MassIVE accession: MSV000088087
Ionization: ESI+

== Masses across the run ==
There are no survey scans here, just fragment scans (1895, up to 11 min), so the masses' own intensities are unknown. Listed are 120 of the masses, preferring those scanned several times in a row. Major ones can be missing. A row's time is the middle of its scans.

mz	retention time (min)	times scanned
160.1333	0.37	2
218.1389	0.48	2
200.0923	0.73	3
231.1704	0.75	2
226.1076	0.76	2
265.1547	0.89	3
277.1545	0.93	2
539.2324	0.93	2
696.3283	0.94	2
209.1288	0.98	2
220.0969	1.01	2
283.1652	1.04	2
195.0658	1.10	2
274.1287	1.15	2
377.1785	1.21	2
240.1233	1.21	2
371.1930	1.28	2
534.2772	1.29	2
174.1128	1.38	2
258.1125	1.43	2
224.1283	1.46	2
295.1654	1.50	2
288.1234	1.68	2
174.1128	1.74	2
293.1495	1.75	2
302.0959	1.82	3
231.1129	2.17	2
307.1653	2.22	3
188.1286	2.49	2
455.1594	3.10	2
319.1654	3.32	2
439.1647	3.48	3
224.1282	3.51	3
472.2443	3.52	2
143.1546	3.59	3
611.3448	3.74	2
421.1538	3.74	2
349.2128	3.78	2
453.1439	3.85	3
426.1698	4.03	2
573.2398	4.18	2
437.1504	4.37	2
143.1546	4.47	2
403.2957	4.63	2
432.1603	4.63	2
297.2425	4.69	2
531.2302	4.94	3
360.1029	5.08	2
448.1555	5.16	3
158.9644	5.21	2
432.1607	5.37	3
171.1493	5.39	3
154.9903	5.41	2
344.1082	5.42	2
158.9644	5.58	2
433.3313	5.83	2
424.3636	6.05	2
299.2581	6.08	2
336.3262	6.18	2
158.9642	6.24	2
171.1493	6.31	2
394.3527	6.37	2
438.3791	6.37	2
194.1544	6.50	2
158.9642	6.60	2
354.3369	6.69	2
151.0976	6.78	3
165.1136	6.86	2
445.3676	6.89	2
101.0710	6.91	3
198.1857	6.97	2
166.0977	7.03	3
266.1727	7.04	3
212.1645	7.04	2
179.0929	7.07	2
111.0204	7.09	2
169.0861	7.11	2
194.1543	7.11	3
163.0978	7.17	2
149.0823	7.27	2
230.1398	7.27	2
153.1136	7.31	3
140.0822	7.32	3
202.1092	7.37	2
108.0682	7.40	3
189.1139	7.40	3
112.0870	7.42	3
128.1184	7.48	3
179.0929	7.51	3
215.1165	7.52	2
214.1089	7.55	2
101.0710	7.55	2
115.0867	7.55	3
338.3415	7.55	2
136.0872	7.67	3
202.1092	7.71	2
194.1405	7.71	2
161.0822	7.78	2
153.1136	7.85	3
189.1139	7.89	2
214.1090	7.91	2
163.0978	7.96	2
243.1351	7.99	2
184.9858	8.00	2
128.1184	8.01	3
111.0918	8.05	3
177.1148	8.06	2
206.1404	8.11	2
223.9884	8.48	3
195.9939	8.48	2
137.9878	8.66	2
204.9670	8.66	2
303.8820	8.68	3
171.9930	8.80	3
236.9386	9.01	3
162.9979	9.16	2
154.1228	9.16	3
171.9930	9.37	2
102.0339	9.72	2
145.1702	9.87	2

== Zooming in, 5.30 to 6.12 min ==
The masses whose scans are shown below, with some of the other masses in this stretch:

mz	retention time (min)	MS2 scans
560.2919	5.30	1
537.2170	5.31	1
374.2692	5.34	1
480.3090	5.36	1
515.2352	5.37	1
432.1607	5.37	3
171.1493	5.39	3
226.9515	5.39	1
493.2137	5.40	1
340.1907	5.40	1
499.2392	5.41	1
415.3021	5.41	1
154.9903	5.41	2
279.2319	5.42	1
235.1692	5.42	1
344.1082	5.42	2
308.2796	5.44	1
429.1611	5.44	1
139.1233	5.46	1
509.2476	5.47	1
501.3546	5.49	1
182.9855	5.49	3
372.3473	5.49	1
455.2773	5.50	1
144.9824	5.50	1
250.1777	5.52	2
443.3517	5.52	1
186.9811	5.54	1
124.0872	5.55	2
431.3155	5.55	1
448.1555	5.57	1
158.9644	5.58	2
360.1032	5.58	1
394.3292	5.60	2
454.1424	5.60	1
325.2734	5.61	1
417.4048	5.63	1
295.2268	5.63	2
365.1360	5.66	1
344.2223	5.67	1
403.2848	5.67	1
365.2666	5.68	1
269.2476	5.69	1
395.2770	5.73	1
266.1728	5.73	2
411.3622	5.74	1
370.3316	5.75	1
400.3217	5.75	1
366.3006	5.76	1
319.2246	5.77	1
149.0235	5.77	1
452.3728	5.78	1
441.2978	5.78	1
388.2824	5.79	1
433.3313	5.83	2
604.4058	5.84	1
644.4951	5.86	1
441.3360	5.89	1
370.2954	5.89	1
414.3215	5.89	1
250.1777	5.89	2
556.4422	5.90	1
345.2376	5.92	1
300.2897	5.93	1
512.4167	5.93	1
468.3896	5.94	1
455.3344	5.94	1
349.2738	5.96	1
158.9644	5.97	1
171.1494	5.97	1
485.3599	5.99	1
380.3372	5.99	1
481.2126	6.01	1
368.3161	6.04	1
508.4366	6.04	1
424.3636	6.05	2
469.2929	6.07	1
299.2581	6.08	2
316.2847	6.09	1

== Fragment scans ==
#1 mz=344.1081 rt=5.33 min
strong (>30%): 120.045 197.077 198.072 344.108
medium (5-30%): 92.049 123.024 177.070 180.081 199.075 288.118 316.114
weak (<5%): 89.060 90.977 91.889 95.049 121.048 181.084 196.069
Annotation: Losses from the precursor: CO to 316.114. Tentative formulas, best first: C15H23NO4PS+, score 0.65. If right, neutral C15H22NO4PS, [M+H]+. If C15H23NO4PS+: fragments: 316.114 C14H23NO3PS+, 180.081 C13H10N+, 177.070 C14H9+, 120.045 C7H6NO+, 92.049 C6H6N+.

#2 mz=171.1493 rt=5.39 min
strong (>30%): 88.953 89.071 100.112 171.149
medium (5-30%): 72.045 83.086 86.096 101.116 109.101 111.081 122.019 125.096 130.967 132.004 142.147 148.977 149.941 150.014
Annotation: Ion C9H19N2O+, likely [M+H]+ of C9H18N2O; structure open. Confidence 0.83.
Fragment ions: 171.149 C9H19N2O+ (precursor) | 125.096 C8H13O+ (loss of CH6N2) | 111.081 C7H11O+ (loss of C2H8N2) | 109.101 C8H13+ (loss of CH6N2O) | 100.112 C6H14N+ (loss of C3H5NO) | 89.071 C3H9N2O+ (loss of C6H10) | 86.096 C5H12N+ (loss of C4H7NO) | 83.086 C6H11+ (loss of C3H8N2O) | 72.045 C3H6NO+ (loss of C6H13N)

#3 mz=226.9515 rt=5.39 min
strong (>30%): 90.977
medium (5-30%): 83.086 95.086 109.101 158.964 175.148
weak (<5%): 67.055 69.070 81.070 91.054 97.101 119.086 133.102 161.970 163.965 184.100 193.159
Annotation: Reads as salt cluster ion. Confidence 0.97.

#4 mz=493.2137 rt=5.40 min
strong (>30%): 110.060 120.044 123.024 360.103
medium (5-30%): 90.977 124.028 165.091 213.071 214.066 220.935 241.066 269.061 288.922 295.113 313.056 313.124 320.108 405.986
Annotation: Low-mass fragments fit 165.091 C10H13O2+, 110.060 C6H8NO+.

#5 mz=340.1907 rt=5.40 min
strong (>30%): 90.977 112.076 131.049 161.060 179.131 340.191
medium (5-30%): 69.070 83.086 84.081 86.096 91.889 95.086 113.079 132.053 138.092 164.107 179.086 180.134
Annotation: The ion is C21H26NO3+. Confidence 0.99. Likely class: Benzodioxoles.
Fragment ions: 340.191 C21H26NO3+ (precursor) | 179.131 C11H17NO+• | 179.086 C14H11+ (loss of C7H15NO3) | 164.107 C10H14NO+ (loss of C11H12O2) | 161.060 C10H9O2+ (loss of C11H17NO) | 138.092 C8H12NO+ | 131.049 C9H7O+ | 112.076 C6H10NO+ | 95.086 C7H11+ | 86.096 C5H12N+ | 84.081 C5H10N+ | 83.086 C6H11+ | 69.070 C5H9+

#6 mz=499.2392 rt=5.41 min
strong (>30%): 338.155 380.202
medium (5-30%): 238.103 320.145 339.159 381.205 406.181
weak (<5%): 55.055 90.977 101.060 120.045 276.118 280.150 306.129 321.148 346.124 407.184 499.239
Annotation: Likely CC(C)c1c(C(=O)Nc2ccccc2)c(-c2ccccc2)c(-c2ccc(F)cc2)n1CCCCC(=O)O (C31H31FN2O3, [M+H]+). Confidence 0.74. Likely class: Pyrroles.
Possible structures for C31H31FN2O3 [M+H]+ (probability): 74% CC(C)c1c(C(=O)Nc2ccccc2)c(-c2ccccc2)c(-c2ccc(F)cc2)n1CCCCC(=O)O | 26% other
Fragment ions: 499.239 C31H32FN2O3+ (precursor) | 346.124 C22H17FNO2+ (loss of C9H15NO) | 238.103 C16H13FN+ | 120.045 C7H6NO+ | 101.060 C5H9O2+

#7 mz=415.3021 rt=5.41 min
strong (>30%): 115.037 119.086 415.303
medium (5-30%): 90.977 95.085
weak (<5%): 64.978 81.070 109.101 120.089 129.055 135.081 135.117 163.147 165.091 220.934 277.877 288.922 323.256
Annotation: Tentative composition C21H44NaO6+. This ion alone may not settle the call. Confidence 0.64.
Fragment ions: 415.303 C21H44NaO6+ (precursor) | 323.256 C18H36NaO3+ (loss of C3H8O3) | 165.091 C10H13O2+ | 163.147 C12H19+ | 135.117 C10H15+ | 135.081 C9H11O+ | 129.055 C6H9O3+ | 119.086 C9H11+ | 115.037 C3H8NaO3+ | 109.101 C8H13+ | 95.085 C7H11+ | 81.070 C6H9+

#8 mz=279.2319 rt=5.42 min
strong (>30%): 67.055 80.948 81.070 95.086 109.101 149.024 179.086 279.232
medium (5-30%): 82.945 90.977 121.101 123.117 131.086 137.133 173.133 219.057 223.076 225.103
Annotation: A weak lead: FA 18:2;O, C18H32O3, [M+H-H2O]+. Confidence 0.64.
Fragment ions: 279.232 C18H31O2+ (precursor) | 137.133 C10H17+ (loss of C8H14O2) | 131.086 C10H11+ | 123.117 C9H15+ (loss of C9H16O2) | 121.101 C9H13+ (loss of C9H18O2) | 109.101 C8H13+ (loss of C10H18O2) | 95.086 C7H11+ (loss of C11H20O2) | 81.070 C6H9+ (loss of C12H22O2) | 67.055 C5H7+

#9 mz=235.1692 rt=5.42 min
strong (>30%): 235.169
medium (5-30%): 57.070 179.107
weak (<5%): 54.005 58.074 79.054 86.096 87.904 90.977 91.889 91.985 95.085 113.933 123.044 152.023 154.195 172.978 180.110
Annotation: Likely 3,5-Ditert-butyl-4-hydroxybenzaldehyde, CC(C)(C)c1cc(C=O)cc(C(C)(C)C)c1O (C15H22O2, [M+H]+). Confidence 0.86.
Possible structures for C15H22O2 [M+H]+ (probability): 86% 3,5-Ditert-butyl-4-hydroxybenzaldehyde, CC(C)(C)c1cc(C=O)cc(C(C)(C)C)c1O | 6% 3,5-Di-tert-butylsalicylaldehyde, CC(C)(C)c1cc(C=O)c(O)c(C(C)(C)C)c1 | 8% other
Fragment ions: 235.169 C15H23O2+ (precursor) | 179.107 C11H15O2+ (loss of C4H8) | 123.044 C7H7O2+ (loss of C8H16) | 57.070 C4H9+ (loss of C11H14O2)

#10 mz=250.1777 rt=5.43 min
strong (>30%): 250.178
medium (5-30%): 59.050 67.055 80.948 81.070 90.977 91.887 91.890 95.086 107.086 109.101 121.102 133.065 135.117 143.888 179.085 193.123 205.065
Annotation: The ion is C13H25NNaO2+. This ion alone may not settle the call.

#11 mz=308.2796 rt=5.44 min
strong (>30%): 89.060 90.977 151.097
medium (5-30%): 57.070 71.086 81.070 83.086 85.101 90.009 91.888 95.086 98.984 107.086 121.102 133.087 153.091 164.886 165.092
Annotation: Ion C16H38NO4+, likely [M+NH4]+ of C16H34O4; structure open. Confidence 0.93. Likely class: Organooxygen compounds.
Possible structures for C16H34O4 [M+NH4]+ (probability): 49% 2-[2-(2-decoxyethoxy)ethoxy]ethanol, CCCCCCCCCCOCCOCCOCCO | 14% 2-[2-[2-(8-methylnonoxy)ethoxy]ethoxy]ethanol, CC(C)CCCCCCCOCCOCCOCCO | 6% 2-[2-[2-(3-methylnonoxy)ethoxy]ethoxy]ethanol, CCCCCCC(C)CCOCCOCCOCCO | 4% 2-[2-[2-(7-methylnonoxy)ethoxy]ethoxy]ethanol, CCC(C)CCCCCCOCCOCCOCCO | 27% other
Fragment ions: 151.097 C6H15O4+ (loss of C10H23N) | 121.102 C9H13+ | 107.086 C8H11+ | 95.086 C7H11+ | 85.101 C6H13+ | 83.086 C6H11+ | 81.070 C6H9+ | 71.086 C5H11+ | 57.070 C4H9+

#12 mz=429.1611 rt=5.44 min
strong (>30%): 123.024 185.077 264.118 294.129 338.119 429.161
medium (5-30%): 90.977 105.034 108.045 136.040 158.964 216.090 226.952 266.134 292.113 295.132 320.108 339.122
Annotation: Low-mass fragments fit 108.045 C6H6NO+.

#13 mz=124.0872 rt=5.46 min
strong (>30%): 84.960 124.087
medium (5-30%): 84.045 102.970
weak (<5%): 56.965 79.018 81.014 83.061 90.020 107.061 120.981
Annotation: Tentative composition C6H10N3+. The call may need more than this one scan.

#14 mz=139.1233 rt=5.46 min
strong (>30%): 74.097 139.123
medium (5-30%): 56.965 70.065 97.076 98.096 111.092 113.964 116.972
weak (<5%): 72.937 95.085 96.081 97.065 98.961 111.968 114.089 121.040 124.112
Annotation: Tentative composition C8H15N2+. The call may need more than this one scan. Confidence 0.73.
Fragment ions: 139.123 C8H15N2+ (precursor) | 111.092 C6H11N2+ (loss of C2H4) | 98.096 C6H12N+ (loss of C2H3N) | 97.076 C5H9N2+ (loss of C3H6) | 96.081 C6H10N+ (loss of C2H5N) | 95.085 C7H11+ (loss of CH4N2) | 74.097 C4H12N+ (loss of C4H3N) | 70.065 C4H8N+ (loss of C4H7N)

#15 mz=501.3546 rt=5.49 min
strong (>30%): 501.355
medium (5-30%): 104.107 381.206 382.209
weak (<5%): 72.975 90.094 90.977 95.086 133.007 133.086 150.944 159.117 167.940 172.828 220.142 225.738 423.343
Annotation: The ion is C29H50NaO5+. This ion alone may not settle the call.

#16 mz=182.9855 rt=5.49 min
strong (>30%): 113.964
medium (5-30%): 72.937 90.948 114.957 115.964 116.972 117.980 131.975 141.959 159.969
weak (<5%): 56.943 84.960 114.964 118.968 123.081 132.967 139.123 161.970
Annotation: Reads as inorganic or metal-containing ion. Confidence 0.80.

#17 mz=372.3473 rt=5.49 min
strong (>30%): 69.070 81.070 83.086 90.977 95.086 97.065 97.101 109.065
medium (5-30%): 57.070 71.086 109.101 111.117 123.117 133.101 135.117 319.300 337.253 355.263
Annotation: The ion is C22H46NO3+. Confidence 0.97.
Fragment ions: 319.300 C22H39O+ (loss of 2 H2O + NH3) | 135.117 C10H15+ | 133.101 C10H13+ | 123.117 C9H15+ | 111.117 C8H15+ | 109.101 C8H13+ | 109.065 C7H9O+ | 97.101 C7H13+ | 97.065 C6H9O+ | 95.086 C7H11+ | 83.086 C6H11+ | 81.070 C6H9+ | 71.086 C5H11+ | 69.070 C5H9+ | 57.070 C4H9+

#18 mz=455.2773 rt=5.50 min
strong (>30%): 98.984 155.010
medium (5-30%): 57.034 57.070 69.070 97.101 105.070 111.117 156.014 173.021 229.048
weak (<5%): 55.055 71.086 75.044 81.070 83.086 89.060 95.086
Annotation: Ion C21H44O8P+, likely [M+H]+ of C21H43O8P; structure open. Confidence 0.96. Likely class: Glycerophospholipids.
Fragment ions: 229.048 C6H14O7P+ | 173.021 C3H10O6P+ | 155.010 C3H8O5P+ | 111.117 C8H15+ | 105.070 C8H9+ | 98.984 H4O4P+ | 97.101 C7H13+ | 89.060 C4H9O2+ | 83.086 C6H11+ | 71.086 C5H11+ | 69.070 C5H9+ | 57.070 C4H9+ | 57.034 C3H5O+

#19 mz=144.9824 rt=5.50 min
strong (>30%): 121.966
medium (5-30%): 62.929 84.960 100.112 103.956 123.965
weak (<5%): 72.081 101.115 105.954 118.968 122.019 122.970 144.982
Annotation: Reads as inorganic or metal-containing ion. Confidence 0.80.

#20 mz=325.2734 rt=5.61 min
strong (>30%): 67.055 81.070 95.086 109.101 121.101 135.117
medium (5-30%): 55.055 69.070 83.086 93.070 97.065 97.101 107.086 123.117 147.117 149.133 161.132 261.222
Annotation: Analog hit: FA 18:3 ethyl ester | [M+H]+ | delta +18.0106 | +H2O. Ion formula C20H37O3+. Most simply water added: a hydrated form, or a less dehydrated ion of the same compound, position undetermined. The formula is firmer than the structure.
Fragment ions: 261.222 C18H29O+ | 161.132 C12H17+ | 149.133 C11H17+ (loss of C9H20O3) | 147.117 C11H15+ | 135.117 C10H15+ (loss of C10H22O3) | 123.117 C9H15+ | 121.101 C9H13+ | 109.101 C8H13+ | 107.086 C8H11+ | 97.101 C7H13+ | 97.065 C6H9O+ | 95.086 C7H11+ | 93.070 C7H9+ | 83.086 C6H11+ | 81.070 C6H9+ | 69.070 C5H9+ | 67.055 C5H7+ | 55.055 C4H7+

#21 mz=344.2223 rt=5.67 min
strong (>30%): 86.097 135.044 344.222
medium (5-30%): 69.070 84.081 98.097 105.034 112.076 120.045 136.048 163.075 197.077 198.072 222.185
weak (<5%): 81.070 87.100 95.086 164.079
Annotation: [M+H]+ of C21H29NO3. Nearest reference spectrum Piperolein B, O=C(CCCCCCC=Cc1ccc2c(c1)OCO2)N1CCCCC1; the fit is partial, so an isomer is as likely. Belongs to Organoheterocyclic compounds > Benzodioxoles.
Fragment ions: 344.222 C21H30NO3+ (precursor) | 222.185 C14H24NO+ (loss of C7H6O2) | 163.075 C10H11O2+ (loss of C11H19NO) | 135.044 C8H7O2+ | 112.076 C6H10NO+ | 98.097 C6H12N+ | 95.086 C7H11+ | 86.097 C5H12N+ | 84.081 C5H10N+ | 69.070 C5H9+

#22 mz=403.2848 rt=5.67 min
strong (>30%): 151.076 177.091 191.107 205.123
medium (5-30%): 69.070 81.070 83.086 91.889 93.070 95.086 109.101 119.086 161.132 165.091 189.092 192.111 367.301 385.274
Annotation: The ion is C25H39O4+. Confidence 0.99. Likely class: Prenol lipids.
Fragment ions: 385.274 C25H37O3+ (loss of H2O) | 205.123 C13H17O2+ (loss of C12H22O2) | 191.107 C12H15O2+ | 189.092 C12H13O2+ | 177.091 C11H13O2+ | 165.091 C10H13O2+ | 161.132 C12H17+ | 151.076 C9H11O2+ | 119.086 C9H11+ | 109.101 C8H13+ | 95.086 C7H11+ | 93.070 C7H9+ | 83.086 C6H11+ | 81.070 C6H9+ | 69.070 C5H9+

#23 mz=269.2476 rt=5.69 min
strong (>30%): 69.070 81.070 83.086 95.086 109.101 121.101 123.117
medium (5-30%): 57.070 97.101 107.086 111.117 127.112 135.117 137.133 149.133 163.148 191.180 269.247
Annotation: Ion C17H33O2+, likely [M+H]+ of C17H32O2; structure open. Confidence 0.85.
Possible structures for C17H32O2 [M+H]+ (probability): 16% CC(O)CC1C(C)(O)CCC2C(C)(C)CCCC21C | 84% other
Fragment ions: 269.247 C17H33O2+ (precursor) | 191.180 C14H23+ | 137.133 C10H17+ (loss of C7H16O2) | 135.117 C10H15+ | 127.112 C8H15O+ (loss of C9H18O) | 123.117 C9H15+ (loss of C8H18O2) | 121.101 C9H13+ | 111.117 C8H15+ (loss of C9H18O2) | 109.101 C8H13+ (loss of C9H20O2) | 107.086 C8H11+ | 97.101 C7H13+ (loss of C10H20O2) | 95.086 C7H11+ (loss of C10H22O2) | 83.086 C6H11+ (loss of C11H22O2) | 81.070 C6H9+ (loss of C11H24O2) | 69.070 C5H9+ | 57.070 C4H9+

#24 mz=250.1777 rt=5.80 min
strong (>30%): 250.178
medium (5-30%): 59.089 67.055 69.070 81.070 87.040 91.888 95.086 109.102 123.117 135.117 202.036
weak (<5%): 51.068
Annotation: The ion is C13H25NNaO2+. This ion alone may not settle the call. Confidence 0.98.
Fragment ions: 250.178 C13H25NNaO2+ (precursor) | 135.117 C10H15+ | 123.117 C9H15+ (loss of C4H10NNaO2) | 109.102 C8H13+ (loss of C5H12NNaO2) | 95.086 C7H11+ (loss of C6H14NNaO2) | 81.070 C6H9+ (loss of C7H16NNaO2) | 69.070 C5H9+ (loss of C8H16NNaO2) | 67.055 C5H7+ (loss of C8H18NNaO2)

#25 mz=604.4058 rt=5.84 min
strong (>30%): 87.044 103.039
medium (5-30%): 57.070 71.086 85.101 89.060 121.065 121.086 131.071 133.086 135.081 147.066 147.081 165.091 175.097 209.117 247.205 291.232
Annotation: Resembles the [M+NH4]+ spectrum of Nonoxynol-9 (CCCCCCCCCc1ccc(OCCOCCOCCOCCOCCOCCOCCOCCOCCO)cc1, m/z 634.4525); the precursor differs by -C2H6. Likely C31H54O10, observed as [M+NH4]+. The scaffold is a hypothesis.
Fragment ions: 291.232 C19H31O2+ | 247.205 C17H27O+ | 209.117 C12H17O3+ | 175.097 C8H15O4+ | 165.091 C10H13O2+ | 147.081 C10H11O+ | 147.066 C6H11O4+ | 135.081 C9H11O+ | 133.086 C6H13O3+ | 131.071 C6H11O3+ | 121.065 C8H9O+ | 103.039 C4H7O3+ | 89.060 C4H9O2+ | 87.044 C4H7O2+ | 85.101 C6H13+ | 71.086 C5H11+ | 57.070 C4H9+

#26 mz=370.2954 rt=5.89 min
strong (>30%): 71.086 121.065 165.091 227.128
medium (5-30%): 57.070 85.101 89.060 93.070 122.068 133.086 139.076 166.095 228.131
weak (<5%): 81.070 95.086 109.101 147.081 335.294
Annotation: Ion C21H40NO4+, likely [M+NH4]+ of C21H36O4; structure open. Confidence 0.97. Likely class: Phenol ethers.
Fragment ions: 227.128 C12H19O4+ (loss of C9H21N) | 165.091 C10H13O2+ | 139.076 C8H11O2+ | 121.065 C8H9O+ | 95.086 C7H11+ | 93.070 C7H9+ | 85.101 C6H13+ | 71.086 C5H11+ | 57.070 C4H9+

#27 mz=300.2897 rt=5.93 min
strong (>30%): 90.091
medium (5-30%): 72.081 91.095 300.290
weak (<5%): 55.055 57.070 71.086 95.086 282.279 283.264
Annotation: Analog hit: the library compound | CCCCCCCCCCCCCC(=O)NC(CCC)C(=O)O | [M+H]+ | delta -27.9949 | -CO. So [M+H]+ of C18H37NO2. Treat the relationship as a lead only.
Fragment ions: 300.290 C18H38NO2+ (precursor) | 282.279 C18H36NO+ (loss of H2O) | 95.086 C7H11+ | 90.091 C4H12NO+ | 72.081 C4H10N+ | 71.086 C5H11+ | 57.070 C4H9+ | 55.055 C4H7+

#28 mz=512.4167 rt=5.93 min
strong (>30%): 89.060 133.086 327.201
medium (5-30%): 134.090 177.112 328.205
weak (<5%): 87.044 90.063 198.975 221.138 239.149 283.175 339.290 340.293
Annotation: Ion C26H58NO8+, likely [M+NH4]+ of C26H54O8; structure open. Confidence 0.95. Likely class: Organooxygen compounds.
Fragment ions: 327.201 C14H31O8+ (loss of C12H27N) | 239.149 C10H23O6+ | 177.112 C8H17O4+ | 133.086 C6H13O3+ | 89.060 C4H9O2+

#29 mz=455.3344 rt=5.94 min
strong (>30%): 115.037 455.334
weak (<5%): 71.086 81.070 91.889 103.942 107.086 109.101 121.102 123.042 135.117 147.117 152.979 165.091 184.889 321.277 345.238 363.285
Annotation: Ion C24H48NaO6+, likely [M+Na]+ of C24H48O6; structure open. Confidence 0.93. Likely class: Fatty Acyls.
Fragment ions: 455.334 C24H48NaO6+ (precursor) | 321.277 C19H38NaO2+ (loss of C5H10O4) | 135.117 C10H15+ | 115.037 C3H8NaO3+ | 109.101 C8H13+

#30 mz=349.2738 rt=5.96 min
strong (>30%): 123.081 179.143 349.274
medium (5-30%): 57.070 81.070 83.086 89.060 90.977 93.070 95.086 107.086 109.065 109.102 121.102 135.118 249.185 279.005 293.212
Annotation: The ion is C22H37O3+. Confidence 0.99.
Possible structures for C22H36O3 [M+H]+ (probability): 28% 12,15-Epoxy-13,14-dimethyleicosa-10,12,14-trienoic acid, CCCCCc1oc(C=CCCCCCCCCC(=O)O)c(C)c1C | 72% other
Fragment ions: 349.274 C22H37O3+ (precursor) | 293.212 C18H29O3+ (loss of C4H8) | 249.185 C16H25O2+ (loss of C6H12O) | 179.143 C12H19O+ (loss of C10H18O2) | 135.118 C10H15+ | 123.081 C8H11O+ | 121.102 C9H13+ | 109.102 C8H13+ | 109.065 C7H9O+ | 107.086 C8H11+ | 95.086 C7H11+ | 93.070 C7H9+ | 83.086 C6H11+ | 81.070 C6H9+ | 57.070 C4H9+

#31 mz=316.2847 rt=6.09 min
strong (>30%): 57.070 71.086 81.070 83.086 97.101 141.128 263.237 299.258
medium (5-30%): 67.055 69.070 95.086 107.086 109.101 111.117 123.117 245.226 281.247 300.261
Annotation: The ion is C18H38NO3+. Confidence 1.00. Likely class: Fatty Acyls.
Fragment ions: 299.258 C18H35O3+ (loss of NH3) | 281.247 C18H33O2+ (loss of H2O + NH3) | 263.237 C18H31O+ (loss of 2 H2O + NH3) | 245.226 C18H29+ | 141.128 C9H17O+ (loss of C9H21NO2) | 123.117 C9H15+ | 111.117 C8H15+ | 109.101 C8H13+ | 107.086 C8H11+ | 97.101 C7H13+ | 95.086 C7H11+ | 83.086 C6H11+ | 81.070 C6H9+ | 71.086 C5H11+ | 69.070 C5H9+ | 67.055 C5H7+ | 57.070 C4H9+

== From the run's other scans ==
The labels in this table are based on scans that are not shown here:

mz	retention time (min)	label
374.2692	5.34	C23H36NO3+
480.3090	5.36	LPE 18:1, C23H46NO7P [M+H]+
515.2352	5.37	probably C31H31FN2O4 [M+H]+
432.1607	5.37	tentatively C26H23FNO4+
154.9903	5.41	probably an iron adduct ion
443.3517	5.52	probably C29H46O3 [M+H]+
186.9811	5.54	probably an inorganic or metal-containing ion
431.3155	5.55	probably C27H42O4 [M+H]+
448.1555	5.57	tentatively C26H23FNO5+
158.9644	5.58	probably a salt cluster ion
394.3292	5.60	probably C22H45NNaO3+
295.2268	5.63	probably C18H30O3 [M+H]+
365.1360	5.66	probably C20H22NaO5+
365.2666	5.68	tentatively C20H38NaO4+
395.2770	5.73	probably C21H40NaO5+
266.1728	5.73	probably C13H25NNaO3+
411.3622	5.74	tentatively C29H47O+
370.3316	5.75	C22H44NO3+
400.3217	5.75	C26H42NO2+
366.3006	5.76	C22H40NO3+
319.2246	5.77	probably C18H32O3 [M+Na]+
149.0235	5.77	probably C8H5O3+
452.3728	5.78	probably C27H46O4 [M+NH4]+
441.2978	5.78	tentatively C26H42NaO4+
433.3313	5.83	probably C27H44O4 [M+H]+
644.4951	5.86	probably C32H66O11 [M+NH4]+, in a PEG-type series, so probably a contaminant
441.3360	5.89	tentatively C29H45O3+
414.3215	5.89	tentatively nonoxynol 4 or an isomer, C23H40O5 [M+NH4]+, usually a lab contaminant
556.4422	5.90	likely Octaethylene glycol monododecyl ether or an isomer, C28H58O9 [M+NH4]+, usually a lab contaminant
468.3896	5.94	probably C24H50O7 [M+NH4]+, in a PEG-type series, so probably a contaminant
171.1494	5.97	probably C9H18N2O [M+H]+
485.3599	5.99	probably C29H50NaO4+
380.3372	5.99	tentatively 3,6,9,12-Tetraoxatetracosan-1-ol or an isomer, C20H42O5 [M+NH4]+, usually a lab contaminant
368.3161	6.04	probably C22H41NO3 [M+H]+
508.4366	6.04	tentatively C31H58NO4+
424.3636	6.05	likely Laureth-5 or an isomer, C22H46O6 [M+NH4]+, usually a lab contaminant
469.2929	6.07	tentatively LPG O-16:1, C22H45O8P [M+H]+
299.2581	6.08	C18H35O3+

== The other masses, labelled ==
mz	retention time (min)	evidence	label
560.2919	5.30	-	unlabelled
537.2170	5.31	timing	probably [M+Na]+ of the molecule that gives 515.2352 (C31H31FN2O4)
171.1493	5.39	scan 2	probably C9H18N2O [M+H]+
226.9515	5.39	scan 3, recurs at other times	probably a salt cluster ion (perhaps background, or a peak's tail)
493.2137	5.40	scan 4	unlabelled
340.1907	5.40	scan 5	C21H26NO3+
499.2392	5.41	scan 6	likely CC(C)c1c(C(=O)Nc2ccccc2)c(-c2ccccc2)c(-c2ccc(F)cc2)n1CCCCC(=O)O, C31H31FN2O3 [M+H]+
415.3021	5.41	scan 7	tentatively C21H44NaO6+
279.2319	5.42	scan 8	tentatively FA 18:2;O, C18H32O3 [M+H-H2O]+
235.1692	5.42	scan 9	likely 3,5-Ditert-butyl-4-hydroxybenzaldehyde, C15H22O2 [M+H]+, usually a lab contaminant
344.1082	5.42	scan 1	unlabelled
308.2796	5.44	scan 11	probably C16H34O4 [M+NH4]+
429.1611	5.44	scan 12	unlabelled
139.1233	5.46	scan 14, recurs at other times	tentatively C8H15N2+ (perhaps background, or a peak's tail)
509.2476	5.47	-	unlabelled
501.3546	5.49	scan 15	probably C29H50NaO5+
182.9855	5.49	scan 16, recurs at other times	probably an inorganic or metal-containing ion (perhaps background, or a peak's tail)
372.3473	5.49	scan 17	C22H46NO3+
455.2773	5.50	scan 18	probably C21H43O8P [M+H]+
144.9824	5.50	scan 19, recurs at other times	probably an inorganic or metal-containing ion (perhaps background, or a peak's tail)
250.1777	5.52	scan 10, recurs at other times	probably C13H25NNaO2+ (perhaps background, or a peak's tail)
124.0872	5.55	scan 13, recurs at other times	tentatively C6H10N3+ (perhaps background, or a peak's tail)
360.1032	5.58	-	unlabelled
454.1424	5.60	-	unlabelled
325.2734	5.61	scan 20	C20H37O3+
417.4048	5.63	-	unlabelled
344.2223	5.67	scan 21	tentatively Piperolein B or an isomer, C21H29NO3 [M+H]+
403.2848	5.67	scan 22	C25H39O4+
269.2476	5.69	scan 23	probably C17H32O2 [M+H]+
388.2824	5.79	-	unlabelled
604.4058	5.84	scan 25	probably C31H54O10 [M+NH4]+
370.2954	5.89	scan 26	probably C21H36O4 [M+NH4]+
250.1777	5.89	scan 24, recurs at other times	probably C13H25NNaO2+ (perhaps background, or a peak's tail)
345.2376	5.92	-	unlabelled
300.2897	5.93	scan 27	probably C18H37NO2 [M+H]+
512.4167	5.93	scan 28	probably C26H54O8 [M+NH4]+, in a PEG-type series, so probably a contaminant
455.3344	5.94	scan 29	probably C24H48O6 [M+Na]+
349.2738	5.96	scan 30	C22H37O3+
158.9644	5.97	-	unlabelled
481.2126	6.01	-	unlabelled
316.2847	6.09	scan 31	C18H38NO3+

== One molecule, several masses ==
- At 5.37 min, 2 masses probably come from one molecule, C31H31FN2O4: 515.2352 [M+H]+ and 537.2170 [M+Na]+.